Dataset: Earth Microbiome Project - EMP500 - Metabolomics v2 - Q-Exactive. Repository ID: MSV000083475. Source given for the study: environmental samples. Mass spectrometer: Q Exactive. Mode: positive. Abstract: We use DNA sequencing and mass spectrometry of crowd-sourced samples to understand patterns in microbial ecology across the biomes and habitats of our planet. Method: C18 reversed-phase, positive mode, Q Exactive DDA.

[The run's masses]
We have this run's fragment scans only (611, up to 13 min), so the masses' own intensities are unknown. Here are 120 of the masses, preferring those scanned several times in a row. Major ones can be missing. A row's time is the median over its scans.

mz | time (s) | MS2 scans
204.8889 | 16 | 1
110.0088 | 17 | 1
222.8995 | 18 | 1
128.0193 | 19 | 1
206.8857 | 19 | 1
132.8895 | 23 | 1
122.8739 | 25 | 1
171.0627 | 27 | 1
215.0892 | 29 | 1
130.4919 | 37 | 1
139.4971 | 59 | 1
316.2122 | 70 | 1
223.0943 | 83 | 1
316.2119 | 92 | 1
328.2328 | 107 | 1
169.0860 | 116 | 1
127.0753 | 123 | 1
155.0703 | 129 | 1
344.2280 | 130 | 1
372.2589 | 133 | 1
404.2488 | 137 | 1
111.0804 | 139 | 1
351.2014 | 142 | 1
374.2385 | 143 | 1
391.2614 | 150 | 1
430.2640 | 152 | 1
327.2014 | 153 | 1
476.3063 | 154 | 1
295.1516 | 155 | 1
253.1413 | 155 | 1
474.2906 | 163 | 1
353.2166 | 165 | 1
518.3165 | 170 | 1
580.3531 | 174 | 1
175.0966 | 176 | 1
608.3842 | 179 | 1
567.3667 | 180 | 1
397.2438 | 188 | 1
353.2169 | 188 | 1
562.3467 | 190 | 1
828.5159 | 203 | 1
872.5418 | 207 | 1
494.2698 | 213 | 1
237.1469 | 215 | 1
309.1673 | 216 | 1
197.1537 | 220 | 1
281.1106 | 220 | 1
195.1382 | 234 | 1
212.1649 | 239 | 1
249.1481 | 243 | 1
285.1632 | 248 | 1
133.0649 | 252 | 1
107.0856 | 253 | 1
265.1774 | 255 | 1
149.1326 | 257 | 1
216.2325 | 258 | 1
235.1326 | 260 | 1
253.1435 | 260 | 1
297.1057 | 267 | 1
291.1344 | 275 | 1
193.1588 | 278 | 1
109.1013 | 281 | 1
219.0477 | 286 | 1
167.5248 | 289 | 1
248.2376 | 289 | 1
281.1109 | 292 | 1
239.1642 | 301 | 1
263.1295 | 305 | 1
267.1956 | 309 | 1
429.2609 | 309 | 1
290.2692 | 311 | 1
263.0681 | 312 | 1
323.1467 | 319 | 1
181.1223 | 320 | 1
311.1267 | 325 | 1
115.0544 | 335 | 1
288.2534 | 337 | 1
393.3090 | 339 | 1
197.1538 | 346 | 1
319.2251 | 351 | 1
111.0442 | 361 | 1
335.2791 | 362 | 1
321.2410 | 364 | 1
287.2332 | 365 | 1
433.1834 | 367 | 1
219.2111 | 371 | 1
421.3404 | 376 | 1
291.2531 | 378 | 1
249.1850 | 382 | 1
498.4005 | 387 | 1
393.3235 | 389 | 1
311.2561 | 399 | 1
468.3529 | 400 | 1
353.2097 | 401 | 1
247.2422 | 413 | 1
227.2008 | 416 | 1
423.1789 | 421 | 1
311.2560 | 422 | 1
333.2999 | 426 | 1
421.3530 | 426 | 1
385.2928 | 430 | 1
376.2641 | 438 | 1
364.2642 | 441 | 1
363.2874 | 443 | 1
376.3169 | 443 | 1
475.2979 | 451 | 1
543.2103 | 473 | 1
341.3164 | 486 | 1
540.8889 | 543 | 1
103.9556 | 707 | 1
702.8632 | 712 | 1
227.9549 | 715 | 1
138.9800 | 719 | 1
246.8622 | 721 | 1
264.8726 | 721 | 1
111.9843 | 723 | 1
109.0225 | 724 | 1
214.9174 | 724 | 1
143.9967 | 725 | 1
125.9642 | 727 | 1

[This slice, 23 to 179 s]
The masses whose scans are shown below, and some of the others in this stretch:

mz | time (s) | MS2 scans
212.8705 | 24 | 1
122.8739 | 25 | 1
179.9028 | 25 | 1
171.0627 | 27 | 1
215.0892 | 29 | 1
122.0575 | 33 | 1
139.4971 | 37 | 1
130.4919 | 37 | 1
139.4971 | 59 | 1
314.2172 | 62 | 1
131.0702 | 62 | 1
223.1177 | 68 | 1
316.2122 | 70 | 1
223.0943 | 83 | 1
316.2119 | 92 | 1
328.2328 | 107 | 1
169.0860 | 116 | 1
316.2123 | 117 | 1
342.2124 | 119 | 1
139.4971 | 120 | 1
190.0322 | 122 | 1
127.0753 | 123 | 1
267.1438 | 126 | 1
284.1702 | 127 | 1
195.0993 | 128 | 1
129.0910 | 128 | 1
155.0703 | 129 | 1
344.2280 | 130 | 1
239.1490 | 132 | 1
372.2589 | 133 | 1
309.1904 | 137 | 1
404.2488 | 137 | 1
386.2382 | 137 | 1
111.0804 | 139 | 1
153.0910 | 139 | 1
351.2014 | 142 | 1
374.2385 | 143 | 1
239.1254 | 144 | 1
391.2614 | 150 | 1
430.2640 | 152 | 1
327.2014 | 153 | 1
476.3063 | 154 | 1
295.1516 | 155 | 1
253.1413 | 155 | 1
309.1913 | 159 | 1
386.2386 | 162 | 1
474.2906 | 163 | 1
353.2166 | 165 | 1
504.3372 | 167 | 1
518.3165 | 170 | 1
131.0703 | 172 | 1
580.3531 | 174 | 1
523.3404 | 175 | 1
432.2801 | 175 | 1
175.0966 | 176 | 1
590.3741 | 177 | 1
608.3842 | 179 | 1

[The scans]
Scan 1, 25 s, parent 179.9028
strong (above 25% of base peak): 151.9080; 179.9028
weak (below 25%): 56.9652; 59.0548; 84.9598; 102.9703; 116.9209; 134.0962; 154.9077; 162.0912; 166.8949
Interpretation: Reads as inorganic or metal-containing ion. Confidence 0.65.

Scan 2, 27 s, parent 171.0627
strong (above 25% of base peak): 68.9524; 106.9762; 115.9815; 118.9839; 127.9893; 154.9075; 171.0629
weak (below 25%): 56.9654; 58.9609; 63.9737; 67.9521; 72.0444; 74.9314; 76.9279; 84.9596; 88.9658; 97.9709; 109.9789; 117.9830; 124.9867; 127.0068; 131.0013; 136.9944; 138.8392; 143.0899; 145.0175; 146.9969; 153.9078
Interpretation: Tentative composition C6H12NaO4+. Possibly formed in the source. Some main peaks are unassigned, so the spectrum may be mixed.

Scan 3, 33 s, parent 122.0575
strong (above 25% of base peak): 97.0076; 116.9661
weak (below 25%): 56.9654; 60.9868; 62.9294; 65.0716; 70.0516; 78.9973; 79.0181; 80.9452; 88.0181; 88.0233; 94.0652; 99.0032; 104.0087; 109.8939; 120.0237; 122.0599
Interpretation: Unassigned.

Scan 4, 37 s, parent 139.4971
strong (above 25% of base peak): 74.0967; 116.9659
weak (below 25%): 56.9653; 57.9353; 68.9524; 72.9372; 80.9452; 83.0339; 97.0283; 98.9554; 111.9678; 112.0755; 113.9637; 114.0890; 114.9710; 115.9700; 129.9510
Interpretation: No annotation.

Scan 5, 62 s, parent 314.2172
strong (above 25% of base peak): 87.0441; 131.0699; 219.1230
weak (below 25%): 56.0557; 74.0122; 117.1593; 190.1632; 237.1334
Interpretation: Small ions: 87.0441 C4H7O2+.

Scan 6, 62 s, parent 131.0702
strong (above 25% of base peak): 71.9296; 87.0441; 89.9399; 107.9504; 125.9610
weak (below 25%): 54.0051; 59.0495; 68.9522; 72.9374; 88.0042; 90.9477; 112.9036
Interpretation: Reads as inorganic or metal-containing ion. Confidence 0.80.

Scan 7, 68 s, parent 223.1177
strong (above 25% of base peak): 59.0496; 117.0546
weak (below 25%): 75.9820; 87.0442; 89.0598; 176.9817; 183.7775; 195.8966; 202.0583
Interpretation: Ion C9H19O6+, likely [M+H]+ of C9H18O6; structure open. Confidence 0.96.
Annotated peaks: 59.0496 C3H7O+ loss of C6H12O5; 87.0442 C4H7O2+ loss of C5H12O4; 89.0598 C4H9O2+ loss of C5H10O4; 117.0546 C5H9O3+ loss of C4H10O3
Possible structures for C9H18O6 [M+H]+ (probability): methyl 2-[2-[2-(2-hydroxyethoxy)ethoxy]ethoxy]acetate, COC(=O)COCCOCCOCCO, p=0.22; 2-[2-(2-hydroxyethoxy)ethoxy]ethyl 2-methoxyacetate, COCC(=O)OCCOCCOCCO, p=0.12; none of these, p=0.66

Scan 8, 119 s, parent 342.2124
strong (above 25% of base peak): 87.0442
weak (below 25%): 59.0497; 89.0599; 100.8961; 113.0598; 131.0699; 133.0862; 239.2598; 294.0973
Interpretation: Ion C14H32NO8+, likely [M+NH4]+ of C14H28O8; structure open. Confidence 0.98.
Annotated peaks: 59.0497 C3H7O+; 87.0442 C4H7O2+; 89.0599 C4H9O2+; 113.0598 C6H9O2+; 131.0699 C6H11O3+; 133.0862 C6H13O3+
Possible structures for C14H28O8 [M+NH4]+ (probability): formylmethyl hexaethylene glycol, O=CCOCCOCCOCCOCCOCCOCCO, p=0.34; O=C(O)CCCOCCOCCOCCOCCOCCO (in silico), p=0.05; none of these, p=0.61

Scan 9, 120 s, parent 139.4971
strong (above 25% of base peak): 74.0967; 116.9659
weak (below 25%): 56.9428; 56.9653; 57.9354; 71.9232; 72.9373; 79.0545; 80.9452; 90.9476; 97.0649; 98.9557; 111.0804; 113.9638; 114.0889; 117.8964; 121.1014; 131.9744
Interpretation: Unknown.

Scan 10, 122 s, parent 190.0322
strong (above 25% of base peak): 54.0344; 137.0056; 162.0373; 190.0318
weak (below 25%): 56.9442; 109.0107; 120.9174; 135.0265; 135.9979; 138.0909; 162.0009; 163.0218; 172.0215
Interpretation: The ion is C10H8NOS+. Confidence 1.00.
Annotated peaks: 54.0344 C3H4N+ loss of C7H4OS; 109.0107 C6H5S+ loss of C4H3NO; 135.0265 C8H7S+ loss of C2HNO; 137.0056 C7H5OS+ loss of C3H3N; 162.0373 C9H8NS+ loss of CO; 163.0218 C9H7OS+ loss of HCN; 172.0215 C10H6NS+ loss of H2O; 190.0318 precursor

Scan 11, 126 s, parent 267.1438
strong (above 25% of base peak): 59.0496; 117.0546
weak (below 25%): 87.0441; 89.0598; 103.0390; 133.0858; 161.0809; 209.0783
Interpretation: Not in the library, but it fragments like 2,5,8,11,14-Pentaoxahexadecan-16-ol (COCCOCCOCCOCCOCCO) offset by +13.9793 = +O -H2. Ion C11H23O7+, neutral C11H22O7. Reads as CH2 oxidized to a carbonyl. Treat the relationship as a lead only.
Annotated peaks: 59.0496 C3H7O+; 87.0441 C4H7O2+ loss of C7H16O5; 89.0598 C4H9O2+ loss of C7H14O5; 103.0390 C4H7O3+ loss of C7H16O4; 117.0546 C5H9O3+ loss of C6H14O4; 133.0858 C6H13O3+ loss of C5H10O4; 161.0809 C7H13O4+ loss of C4H10O3

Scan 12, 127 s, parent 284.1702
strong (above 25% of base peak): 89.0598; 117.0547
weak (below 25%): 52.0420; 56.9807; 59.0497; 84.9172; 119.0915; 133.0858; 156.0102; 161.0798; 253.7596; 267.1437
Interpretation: Tentatively COC(=O)COCCOCCOCCOCCO (C11H22O7, [M+NH4]+). Confidence 0.67.
Annotated peaks: 59.0497 C3H7O+; 89.0598 C4H9O2+ loss of C7H17NO5; 117.0547 C5H9O3+; 133.0858 C6H13O3+ loss of C5H13NO4; 267.1437 C11H23O7+ loss of NH3
Possible structures for C11H22O7 [M+NH4]+ (probability): COC(=O)COCCOCCOCCOCCO, p=0.67; none of these, p=0.33

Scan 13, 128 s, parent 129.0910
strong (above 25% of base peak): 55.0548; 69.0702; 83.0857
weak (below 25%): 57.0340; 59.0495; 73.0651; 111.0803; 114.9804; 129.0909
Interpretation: Ion C7H13O2+, likely [M+H]+ of C7H12O2; structure open. Confidence 0.93. Likely class: Lactones.
Annotated peaks: 55.0548 C4H7+ loss of C3H6O2; 69.0702 C5H9+ loss of C2H4O2; 73.0651 C4H9O+ loss of C3H4O; 83.0857 C6H11+ loss of CH2O2; 111.0803 C7H11O+ loss of H2O; 129.0909 precursor
Possible structures for C7H12O2 [M+H]+ (probability): CCC1CCCC(=O)O1, p=0.04; 4-butan-2-yloxetan-2-one, CCC(C)C1CC(=O)O1, p=0.04; CC1CCC(=O)OC1C, p=0.04; none of these, p=0.88

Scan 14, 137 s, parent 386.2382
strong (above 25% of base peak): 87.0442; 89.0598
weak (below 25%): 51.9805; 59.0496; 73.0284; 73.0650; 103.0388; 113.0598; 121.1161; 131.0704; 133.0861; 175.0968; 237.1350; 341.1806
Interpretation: Ion C16H36NO9+, likely [M+NH4]+ of C16H32O9; structure open. Confidence 0.95.
Annotated peaks: 87.0442 C4H7O2+; 89.0598 C4H9O2+; 103.0388 C4H7O3+; 113.0598 C6H9O2+; 131.0704 C6H11O3+; 133.0861 C6H13O3+; 175.0968 C8H15O4+; 341.1806 C14H29O9+ loss of C2H7N
Possible structures for C16H32O9 [M+NH4]+ (probability): CCOC(=O)COCCOCCOCCOCCOCCOCCO, p=0.11; OCCOCCOCCOC=COCCOCCOCCOCCO (in silico), p=0.03; none of these, p=0.86

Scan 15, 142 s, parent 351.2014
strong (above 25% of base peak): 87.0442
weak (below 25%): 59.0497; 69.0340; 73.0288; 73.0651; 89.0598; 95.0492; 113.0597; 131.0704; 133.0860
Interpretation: Ion C16H31O8+, likely [M+H]+ of C16H30O8; structure open. Confidence 0.86.
Annotated peaks: 73.0288 C3H5O2+; 73.0651 C4H9O+; 87.0442 C4H7O2+; 89.0598 C4H9O2+; 113.0597 C6H9O2+; 131.0704 C6H11O3+

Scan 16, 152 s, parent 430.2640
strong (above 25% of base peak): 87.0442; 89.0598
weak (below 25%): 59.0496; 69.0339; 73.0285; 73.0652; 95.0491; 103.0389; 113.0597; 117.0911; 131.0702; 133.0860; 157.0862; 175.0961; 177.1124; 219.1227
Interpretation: Ion C18H40NO10+, likely [M+NH4]+ of C18H36O10; structure open. Confidence 0.97.
Annotated peaks: 87.0442 C4H7O2+; 89.0598 C4H9O2+; 103.0389 C4H7O3+; 113.0597 C6H9O2+; 131.0702 C6H11O3+; 133.0860 C6H13O3+; 175.0961 C8H15O4+
Possible structures for C18H36O10 [M+NH4]+ (probability): CC(=O)OCCOCCOCCOCCOCCOCCOCCOCCO (in silico), p=0.19; OCCOCCOCCOC=COCCOCCOCCOCCOCCO, p=0.04; none of these, p=0.77

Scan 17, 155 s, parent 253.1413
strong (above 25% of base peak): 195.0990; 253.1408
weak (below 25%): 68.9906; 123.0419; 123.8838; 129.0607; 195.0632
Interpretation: The ion is C12H22NaO4+. Confidence 0.95.
Annotated peaks: 123.0419 C5H8NaO2+ loss of C7H14O2; 195.0632 C8H12NaO4+ loss of C4H10; 195.0990 C9H16NaO3+ loss of C3H6O; 253.1408 precursor

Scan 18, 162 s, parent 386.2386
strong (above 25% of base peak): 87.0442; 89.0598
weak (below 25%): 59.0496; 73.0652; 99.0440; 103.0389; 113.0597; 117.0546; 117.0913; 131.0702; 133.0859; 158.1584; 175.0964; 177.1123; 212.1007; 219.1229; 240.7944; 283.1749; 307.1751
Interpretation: Ion C16H36NO9+, likely [M+NH4]+ of C16H32O9; structure open. Confidence 0.90.
Annotated peaks: 87.0442 C4H7O2+; 89.0598 C4H9O2+; 113.0597 C6H9O2+; 117.0546 C5H9O3+; 131.0702 C6H11O3+; 133.0859 C6H13O3+; 175.0964 C8H15O4+; 177.1123 C8H17O4+; 283.1749 C12H27O7+ loss of C4H9NO2; 307.1751 C14H27O7+
Possible structures for C16H32O9 [M+NH4]+ (probability): COC(=O)CCOCCOCCOCCOCCOCCOCCO, p=0.13; none of these, p=0.87

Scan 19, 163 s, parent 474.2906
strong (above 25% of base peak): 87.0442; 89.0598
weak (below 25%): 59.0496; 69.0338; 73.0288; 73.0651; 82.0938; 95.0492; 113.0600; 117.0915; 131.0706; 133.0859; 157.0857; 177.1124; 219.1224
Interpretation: Ion C20H44NO11+, likely [M+NH4]+ of C20H40O11; structure open. Confidence 0.86.
Annotated peaks: 87.0442 C4H7O2+; 89.0598 C4H9O2+; 95.0492 C6H7O+; 113.0600 C6H9O2+; 131.0706 C6H11O3+; 133.0859 C6H13O3+; 157.0857 C8H13O3+; 177.1124 C8H17O4+
Possible structures for C20H40O11 [M+NH4]+ (probability): O=C(O)CCCOCCOCCOCCOCCOCCOCCOCCOCCO (in silico), p=0.07; COC(=O)CCOCCOCCOCCOCCOCCOCCOCCOCCO, p=0.06; none of these, p=0.87

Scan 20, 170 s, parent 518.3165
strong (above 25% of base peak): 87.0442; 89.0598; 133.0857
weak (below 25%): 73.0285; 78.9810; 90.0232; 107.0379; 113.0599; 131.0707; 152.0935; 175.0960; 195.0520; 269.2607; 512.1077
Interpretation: Ion C22H48NO12+, likely [M+NH4]+ of C22H44O12; structure open. Confidence 0.96. Likely class: Carboxylic acids and derivatives.
Annotated peaks: 73.0285 C3H5O2+; 87.0442 C4H7O2+; 89.0598 C4H9O2+; 113.0599 C6H9O2+; 131.0707 C6H11O3+; 133.0857 C6H13O3+; 175.0960 C8H15O4+
Possible structures for C22H44O12 [M+NH4]+ (probability): CC(=O)OCCOCCOCCOCCOCCOCCOCCOCCOCCOCCO (in silico), p=0.21; COC(=O)CCOCCOCCOCCOCCOCCOCCOCCOCCOCCO, p=0.03; none of these, p=0.76

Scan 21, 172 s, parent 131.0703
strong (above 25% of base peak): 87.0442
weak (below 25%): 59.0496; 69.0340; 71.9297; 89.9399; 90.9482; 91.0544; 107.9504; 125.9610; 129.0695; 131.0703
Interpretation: The ion is C6H11O3+. Another ion of the same compound would help confirm this. Confidence 0.98.
Annotated peaks: 59.0496 C3H7O+ loss of C3H4O2; 69.0340 C4H5O+ loss of C2H6O2; 87.0442 C4H7O2+ loss of C2H4O; 131.0703 precursor

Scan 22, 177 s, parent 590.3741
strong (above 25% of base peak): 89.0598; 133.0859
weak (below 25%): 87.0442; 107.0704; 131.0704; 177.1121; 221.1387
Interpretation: Ion C26H56NO13+, likely [M+NH4]+ of C26H52O13; structure open. Confidence 0.95.
Annotated peaks: 87.0442 C4H7O2+; 89.0598 C4H9O2+; 133.0859 C6H13O3+; 177.1121 C8H17O4+
Possible structures (probability): CC(C)(C)OC(=O)COCCOCCOCCOCCOCCOCCOCCOCCOCCOCCO as [M+NH4]+, p=0.19; NCCOCCOCCOCCOCCOCCOCCOCCOCCOCCOCCOCCOCCO as [M+H]+, p=0.07; CCOCCOCCOCCOCCOCCOCCOCCOCCOCCOCCOCCC(=O)OC as [M+NH4]+, p=0.05; OCCOCCOCCOCCOCCOCCNCCOCCOCCOCCOCCOCCOCCO as [M+H]+, p=0.04; C1COCCOCCOCCOCCOCCOCCOCCOCCOCCOCCOCCOCCO1 as [M+NH4]+, p=0.04; none of these, p=0.61

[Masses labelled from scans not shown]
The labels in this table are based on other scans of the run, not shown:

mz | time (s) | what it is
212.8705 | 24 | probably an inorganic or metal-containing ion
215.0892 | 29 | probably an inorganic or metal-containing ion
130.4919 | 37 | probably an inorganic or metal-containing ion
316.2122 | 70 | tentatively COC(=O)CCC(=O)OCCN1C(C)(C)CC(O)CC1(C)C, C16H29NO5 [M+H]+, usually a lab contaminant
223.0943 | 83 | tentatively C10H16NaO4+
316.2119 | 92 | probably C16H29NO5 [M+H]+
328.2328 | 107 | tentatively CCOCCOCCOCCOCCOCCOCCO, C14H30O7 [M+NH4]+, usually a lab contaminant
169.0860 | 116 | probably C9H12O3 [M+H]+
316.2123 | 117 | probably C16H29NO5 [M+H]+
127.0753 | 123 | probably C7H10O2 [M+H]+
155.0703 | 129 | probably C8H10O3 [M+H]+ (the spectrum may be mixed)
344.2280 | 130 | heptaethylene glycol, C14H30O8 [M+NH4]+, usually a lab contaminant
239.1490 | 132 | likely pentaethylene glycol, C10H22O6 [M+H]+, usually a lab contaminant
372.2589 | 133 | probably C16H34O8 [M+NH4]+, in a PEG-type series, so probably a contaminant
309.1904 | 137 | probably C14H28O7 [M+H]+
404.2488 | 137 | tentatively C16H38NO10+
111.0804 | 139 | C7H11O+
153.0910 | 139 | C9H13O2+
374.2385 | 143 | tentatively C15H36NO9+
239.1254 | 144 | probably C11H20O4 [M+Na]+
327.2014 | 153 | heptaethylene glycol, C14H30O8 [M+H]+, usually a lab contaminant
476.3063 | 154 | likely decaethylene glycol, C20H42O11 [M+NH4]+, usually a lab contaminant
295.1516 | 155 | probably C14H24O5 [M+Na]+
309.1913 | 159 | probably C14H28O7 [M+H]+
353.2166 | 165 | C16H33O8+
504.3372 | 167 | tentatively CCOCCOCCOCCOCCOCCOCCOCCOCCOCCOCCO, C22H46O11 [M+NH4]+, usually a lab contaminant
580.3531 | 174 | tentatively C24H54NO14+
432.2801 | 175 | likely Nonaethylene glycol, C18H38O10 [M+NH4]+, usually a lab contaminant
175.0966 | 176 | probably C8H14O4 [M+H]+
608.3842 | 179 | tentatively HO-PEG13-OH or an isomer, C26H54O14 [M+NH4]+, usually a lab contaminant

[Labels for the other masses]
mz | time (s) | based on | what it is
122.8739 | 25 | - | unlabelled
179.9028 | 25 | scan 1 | probably an inorganic or metal-containing ion
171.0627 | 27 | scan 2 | tentatively C6H12NaO4+ (the spectrum may be mixed)
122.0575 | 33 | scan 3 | unlabelled
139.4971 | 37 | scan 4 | unlabelled
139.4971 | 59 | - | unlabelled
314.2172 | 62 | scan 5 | unlabelled
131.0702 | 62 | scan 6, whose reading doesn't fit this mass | unlabelled
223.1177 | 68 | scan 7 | probably C9H18O6 [M+H]+
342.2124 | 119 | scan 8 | probably C14H28O8 [M+NH4]+, in a PEG-type series, so probably a contaminant
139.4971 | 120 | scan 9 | unlabelled
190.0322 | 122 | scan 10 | C10H8NOS+
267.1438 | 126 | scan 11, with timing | probably [M+H]+ of the molecule that gives 284.1702 (tentatively COC(=O)COCCOCCOCCOCCO), usually a lab contaminant
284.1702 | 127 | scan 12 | tentatively COC(=O)COCCOCCOCCOCCO, C11H22O7 [M+NH4]+, usually a lab contaminant
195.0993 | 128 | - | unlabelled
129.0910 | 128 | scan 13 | probably C7H12O2 [M+H]+
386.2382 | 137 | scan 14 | probably C16H32O9 [M+NH4]+, in a PEG-type series, so probably a contaminant
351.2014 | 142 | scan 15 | probably C16H30O8 [M+H]+
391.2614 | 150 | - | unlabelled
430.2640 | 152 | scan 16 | probably C18H36O10 [M+NH4]+, in a PEG-type series, so probably a contaminant
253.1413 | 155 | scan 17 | C12H22NaO4+
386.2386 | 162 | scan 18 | probably C16H32O9 [M+NH4]+, in a PEG-type series, so probably a contaminant
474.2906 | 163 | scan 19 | probably C20H40O11 [M+NH4]+, in a PEG-type series, so probably a contaminant
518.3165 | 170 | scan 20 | probably C22H44O12 [M+NH4]+, in a PEG-type series, so probably a contaminant
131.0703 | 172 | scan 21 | probably C6H11O3+
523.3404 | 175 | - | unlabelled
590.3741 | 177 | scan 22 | probably C26H52O13 [M+NH4]+, in a PEG-type series, so probably a contaminant

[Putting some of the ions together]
- At 127 s, 2 masses probably come from one molecule, tentatively COC(=O)COCCOCCOCCOCCO (C11H22O7), usually a lab contaminant: 284.1702 [M+NH4]+ and 267.1438 [M+H]+.